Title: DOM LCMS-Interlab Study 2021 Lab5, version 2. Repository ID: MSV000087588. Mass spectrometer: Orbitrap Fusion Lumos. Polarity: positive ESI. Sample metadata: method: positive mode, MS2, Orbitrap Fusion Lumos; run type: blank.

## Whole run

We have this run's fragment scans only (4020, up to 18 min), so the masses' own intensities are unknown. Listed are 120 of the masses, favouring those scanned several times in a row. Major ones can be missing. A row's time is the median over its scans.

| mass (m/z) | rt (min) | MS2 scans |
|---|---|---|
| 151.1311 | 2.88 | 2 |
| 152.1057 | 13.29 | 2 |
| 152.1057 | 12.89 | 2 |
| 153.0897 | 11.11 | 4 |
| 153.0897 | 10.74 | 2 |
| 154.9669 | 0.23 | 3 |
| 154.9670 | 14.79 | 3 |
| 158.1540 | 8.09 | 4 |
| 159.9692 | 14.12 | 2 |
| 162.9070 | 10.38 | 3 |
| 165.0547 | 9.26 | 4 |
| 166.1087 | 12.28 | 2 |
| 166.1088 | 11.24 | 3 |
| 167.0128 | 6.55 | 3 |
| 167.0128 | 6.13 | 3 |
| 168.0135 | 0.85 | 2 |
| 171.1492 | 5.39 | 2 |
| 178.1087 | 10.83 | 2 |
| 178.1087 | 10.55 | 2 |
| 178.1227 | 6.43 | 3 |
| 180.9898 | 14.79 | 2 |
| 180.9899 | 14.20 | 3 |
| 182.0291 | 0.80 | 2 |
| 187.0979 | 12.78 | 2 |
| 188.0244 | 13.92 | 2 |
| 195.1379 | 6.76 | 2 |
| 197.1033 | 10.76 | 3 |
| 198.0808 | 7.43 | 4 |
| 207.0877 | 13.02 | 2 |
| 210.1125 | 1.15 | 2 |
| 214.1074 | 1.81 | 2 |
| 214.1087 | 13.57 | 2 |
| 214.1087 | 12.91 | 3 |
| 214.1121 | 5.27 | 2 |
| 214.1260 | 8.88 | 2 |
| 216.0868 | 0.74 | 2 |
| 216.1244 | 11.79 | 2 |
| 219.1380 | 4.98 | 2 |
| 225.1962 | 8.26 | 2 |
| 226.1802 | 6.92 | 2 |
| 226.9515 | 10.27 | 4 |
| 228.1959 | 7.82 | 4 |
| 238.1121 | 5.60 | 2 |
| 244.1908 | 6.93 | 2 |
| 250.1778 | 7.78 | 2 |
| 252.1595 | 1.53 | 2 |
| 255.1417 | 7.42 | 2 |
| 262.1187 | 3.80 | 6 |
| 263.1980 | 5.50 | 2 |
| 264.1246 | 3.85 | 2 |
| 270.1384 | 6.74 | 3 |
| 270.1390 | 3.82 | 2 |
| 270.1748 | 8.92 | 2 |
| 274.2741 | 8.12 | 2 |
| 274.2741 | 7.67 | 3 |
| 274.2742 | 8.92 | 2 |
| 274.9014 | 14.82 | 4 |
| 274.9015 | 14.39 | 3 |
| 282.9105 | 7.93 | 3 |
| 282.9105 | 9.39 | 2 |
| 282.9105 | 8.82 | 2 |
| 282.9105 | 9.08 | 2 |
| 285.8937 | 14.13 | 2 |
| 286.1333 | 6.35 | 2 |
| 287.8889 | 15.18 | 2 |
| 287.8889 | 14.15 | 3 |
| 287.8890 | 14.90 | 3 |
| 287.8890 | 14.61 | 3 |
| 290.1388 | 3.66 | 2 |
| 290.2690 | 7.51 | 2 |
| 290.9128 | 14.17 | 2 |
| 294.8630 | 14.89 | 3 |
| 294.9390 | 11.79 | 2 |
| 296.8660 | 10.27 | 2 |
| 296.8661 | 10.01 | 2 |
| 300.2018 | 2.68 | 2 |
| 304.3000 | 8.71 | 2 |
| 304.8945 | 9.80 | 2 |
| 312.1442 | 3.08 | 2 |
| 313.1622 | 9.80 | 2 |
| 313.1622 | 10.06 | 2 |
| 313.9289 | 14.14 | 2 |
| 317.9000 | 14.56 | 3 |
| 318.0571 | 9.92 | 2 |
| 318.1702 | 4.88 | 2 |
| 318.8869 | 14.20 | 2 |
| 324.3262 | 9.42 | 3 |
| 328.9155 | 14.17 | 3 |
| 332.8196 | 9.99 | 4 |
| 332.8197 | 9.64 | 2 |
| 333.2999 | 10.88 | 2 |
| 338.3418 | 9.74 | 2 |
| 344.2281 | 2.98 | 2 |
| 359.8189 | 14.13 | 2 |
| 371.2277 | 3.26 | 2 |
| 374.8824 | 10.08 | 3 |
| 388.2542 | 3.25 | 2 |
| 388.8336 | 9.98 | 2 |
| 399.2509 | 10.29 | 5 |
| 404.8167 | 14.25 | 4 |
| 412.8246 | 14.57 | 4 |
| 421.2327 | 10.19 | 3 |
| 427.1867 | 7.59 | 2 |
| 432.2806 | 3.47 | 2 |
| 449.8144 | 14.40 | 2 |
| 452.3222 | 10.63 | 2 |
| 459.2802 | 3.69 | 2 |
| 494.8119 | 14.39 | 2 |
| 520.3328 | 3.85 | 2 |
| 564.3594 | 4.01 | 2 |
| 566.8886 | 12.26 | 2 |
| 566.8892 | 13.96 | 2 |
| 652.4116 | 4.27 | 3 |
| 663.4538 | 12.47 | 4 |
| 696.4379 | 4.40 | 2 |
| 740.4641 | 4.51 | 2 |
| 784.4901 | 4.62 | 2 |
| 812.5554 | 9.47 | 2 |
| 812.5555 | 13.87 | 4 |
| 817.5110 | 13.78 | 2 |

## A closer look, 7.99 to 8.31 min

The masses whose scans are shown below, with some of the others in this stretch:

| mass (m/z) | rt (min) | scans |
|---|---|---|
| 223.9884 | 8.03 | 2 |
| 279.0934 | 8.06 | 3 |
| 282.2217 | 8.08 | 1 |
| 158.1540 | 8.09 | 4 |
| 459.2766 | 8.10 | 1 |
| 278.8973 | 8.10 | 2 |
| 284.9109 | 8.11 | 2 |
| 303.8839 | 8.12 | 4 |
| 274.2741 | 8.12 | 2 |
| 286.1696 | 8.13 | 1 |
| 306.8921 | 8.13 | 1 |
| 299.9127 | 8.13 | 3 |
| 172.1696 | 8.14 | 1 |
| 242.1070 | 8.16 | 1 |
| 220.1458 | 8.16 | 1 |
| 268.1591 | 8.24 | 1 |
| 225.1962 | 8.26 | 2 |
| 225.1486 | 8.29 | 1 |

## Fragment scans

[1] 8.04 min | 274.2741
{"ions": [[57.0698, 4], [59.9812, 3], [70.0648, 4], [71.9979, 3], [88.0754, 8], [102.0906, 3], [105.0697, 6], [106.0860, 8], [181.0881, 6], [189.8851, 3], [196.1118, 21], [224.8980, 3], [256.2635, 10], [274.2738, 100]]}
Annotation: Ion formula C16H36NO2+; adduct and structure open.

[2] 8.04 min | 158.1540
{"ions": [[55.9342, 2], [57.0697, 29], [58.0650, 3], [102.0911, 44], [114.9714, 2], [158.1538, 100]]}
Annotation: Likely formula C9H19NO ([M+H]+, ion C9H20NO+).
Annotated peaks:
  57.0697 C4H9+
  58.0650 C3H8N+
  102.0911 C5H12NO+ loss of C4H8
  158.1538 C9H20NO+ (precursor)

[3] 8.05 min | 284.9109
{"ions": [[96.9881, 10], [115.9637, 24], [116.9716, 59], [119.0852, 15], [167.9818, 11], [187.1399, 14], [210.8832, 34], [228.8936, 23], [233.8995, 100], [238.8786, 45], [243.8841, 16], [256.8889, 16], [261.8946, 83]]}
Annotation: Likely inorganic or metal-containing ion.

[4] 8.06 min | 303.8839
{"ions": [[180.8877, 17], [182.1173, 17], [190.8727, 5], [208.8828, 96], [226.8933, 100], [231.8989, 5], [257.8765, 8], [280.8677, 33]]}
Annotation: Likely inorganic or metal-containing ion.

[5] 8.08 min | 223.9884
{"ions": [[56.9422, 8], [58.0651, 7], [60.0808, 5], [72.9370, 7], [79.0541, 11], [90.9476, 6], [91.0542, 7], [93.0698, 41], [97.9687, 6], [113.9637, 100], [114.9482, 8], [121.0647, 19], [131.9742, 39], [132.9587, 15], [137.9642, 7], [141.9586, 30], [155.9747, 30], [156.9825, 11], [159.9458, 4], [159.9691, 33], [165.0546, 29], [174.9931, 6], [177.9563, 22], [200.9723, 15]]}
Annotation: Likely inorganic or metal-containing ion.

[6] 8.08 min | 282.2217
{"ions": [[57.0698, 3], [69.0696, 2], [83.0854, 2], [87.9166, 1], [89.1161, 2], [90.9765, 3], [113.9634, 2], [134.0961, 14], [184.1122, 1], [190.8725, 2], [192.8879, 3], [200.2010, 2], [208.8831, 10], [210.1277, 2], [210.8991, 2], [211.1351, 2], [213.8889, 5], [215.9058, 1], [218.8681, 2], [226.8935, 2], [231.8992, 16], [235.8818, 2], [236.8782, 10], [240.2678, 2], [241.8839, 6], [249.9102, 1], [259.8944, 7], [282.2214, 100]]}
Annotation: Tentative composition C20H28N+. This spectrum alone may not be enough to confirm it.

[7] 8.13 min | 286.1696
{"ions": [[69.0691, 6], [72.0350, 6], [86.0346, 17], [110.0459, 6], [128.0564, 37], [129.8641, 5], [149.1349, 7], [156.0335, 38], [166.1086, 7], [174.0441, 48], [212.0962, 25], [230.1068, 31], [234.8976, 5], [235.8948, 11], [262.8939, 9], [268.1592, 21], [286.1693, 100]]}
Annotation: Likely formula C12H23N5OS ([M+H]+, ion C12H24N5OS+). Likely class: Triazines.
Annotated peaks:
  69.0691 C5H9+
  166.1086 C7H12N5+
  212.0962 C8H14N5S+ loss of C4H10O
  230.1068 C8H16N5OS+ loss of C4H8
  268.1592 C12H22N5S+ loss of H2O
  286.1693 C12H24N5OS+ (precursor)
Ranked candidates for C12H23N5OS [M+H]+:
  CS(=O)c1nc(NC(C)(C)C)nc(NC(C)(C)C)n1 (in silico), p=15%
  not listed, p=85%

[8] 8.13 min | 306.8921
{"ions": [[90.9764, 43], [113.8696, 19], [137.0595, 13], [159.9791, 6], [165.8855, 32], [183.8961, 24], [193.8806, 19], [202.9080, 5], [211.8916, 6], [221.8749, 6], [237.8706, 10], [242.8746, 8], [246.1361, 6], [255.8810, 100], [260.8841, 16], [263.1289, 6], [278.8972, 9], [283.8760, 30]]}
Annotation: Likely inorganic or metal-containing ion.

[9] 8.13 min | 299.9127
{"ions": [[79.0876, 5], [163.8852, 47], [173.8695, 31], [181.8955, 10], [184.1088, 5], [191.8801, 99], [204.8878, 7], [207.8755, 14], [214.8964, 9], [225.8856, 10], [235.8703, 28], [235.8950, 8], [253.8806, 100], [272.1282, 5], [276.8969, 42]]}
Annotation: Likely inorganic or metal-containing ion.

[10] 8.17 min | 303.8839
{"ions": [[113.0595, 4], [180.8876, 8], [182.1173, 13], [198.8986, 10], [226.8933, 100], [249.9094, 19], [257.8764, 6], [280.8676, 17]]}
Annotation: Likely inorganic or metal-containing ion.

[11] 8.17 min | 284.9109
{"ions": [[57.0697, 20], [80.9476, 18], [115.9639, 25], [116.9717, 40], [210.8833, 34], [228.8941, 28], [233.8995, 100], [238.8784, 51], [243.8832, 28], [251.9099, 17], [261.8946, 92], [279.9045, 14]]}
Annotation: Likely inorganic or metal-containing ion.

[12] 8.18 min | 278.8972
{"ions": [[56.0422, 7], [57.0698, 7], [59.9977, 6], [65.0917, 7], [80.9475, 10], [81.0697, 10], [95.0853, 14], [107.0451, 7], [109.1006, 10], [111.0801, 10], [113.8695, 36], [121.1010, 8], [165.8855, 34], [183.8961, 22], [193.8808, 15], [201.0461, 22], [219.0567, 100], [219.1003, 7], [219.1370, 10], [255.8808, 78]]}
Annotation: Likely inorganic or metal-containing ion. This scan alone may not settle the call.

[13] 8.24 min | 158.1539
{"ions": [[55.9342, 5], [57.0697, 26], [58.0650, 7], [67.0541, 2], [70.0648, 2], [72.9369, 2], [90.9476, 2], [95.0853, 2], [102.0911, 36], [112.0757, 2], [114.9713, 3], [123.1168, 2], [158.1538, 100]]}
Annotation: Likely formula C9H19NO ([M+H]+, ion C9H20NO+).
Annotated peaks:
  57.0697 C4H9+
  58.0650 C3H8N+
  67.0541 C5H7+
  70.0648 C4H8N+ loss of C5H12O
  95.0853 C7H11+
  102.0911 C5H12NO+ loss of C4H8
  123.1168 C9H15+ loss of H2O + NH3
  158.1538 C9H20NO+ (precursor)

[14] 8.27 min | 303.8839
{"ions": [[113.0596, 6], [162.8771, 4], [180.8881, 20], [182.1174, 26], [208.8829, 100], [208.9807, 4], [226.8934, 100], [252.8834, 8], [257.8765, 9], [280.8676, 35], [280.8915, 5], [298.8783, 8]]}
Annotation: Likely inorganic or metal-containing ion.

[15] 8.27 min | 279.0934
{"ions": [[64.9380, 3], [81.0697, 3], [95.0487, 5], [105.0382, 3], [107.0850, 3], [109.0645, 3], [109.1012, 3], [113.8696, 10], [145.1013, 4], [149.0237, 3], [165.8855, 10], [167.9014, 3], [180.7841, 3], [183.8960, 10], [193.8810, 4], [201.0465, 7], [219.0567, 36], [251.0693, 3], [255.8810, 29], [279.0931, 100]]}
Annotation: Tentative composition C18H16OP+. This spectrum alone may not be enough to confirm it.

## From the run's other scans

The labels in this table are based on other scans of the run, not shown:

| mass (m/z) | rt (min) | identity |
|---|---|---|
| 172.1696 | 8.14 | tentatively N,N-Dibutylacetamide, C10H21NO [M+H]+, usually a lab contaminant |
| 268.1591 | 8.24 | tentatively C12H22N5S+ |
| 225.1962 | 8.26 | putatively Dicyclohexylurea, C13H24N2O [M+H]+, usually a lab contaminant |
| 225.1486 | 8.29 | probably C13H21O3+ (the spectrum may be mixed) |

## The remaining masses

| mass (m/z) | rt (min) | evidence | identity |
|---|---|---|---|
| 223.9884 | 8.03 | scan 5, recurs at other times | probably an inorganic or metal-containing ion (perhaps background, or a peak's tail) |
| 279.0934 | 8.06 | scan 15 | tentatively C18H16OP+ |
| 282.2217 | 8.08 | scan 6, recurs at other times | tentatively C20H28N+ (perhaps background, or a peak's tail) |
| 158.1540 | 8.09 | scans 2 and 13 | probably C9H19NO [M+H]+ |
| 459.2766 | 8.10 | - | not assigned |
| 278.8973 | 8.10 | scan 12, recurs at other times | probably an inorganic or metal-containing ion (perhaps background, or a peak's tail) |
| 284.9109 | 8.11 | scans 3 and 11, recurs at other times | probably an inorganic or metal-containing ion (perhaps background, or a peak's tail) |
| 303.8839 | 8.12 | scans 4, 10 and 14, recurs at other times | probably an inorganic or metal-containing ion (perhaps background, or a peak's tail) |
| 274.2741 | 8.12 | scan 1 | probably C16H36NO2+ |
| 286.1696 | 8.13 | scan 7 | probably C12H23N5OS [M+H]+ |
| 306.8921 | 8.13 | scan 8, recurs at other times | probably an inorganic or metal-containing ion (perhaps background, or a peak's tail) |
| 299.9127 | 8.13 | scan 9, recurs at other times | probably an inorganic or metal-containing ion (perhaps background, or a peak's tail) |
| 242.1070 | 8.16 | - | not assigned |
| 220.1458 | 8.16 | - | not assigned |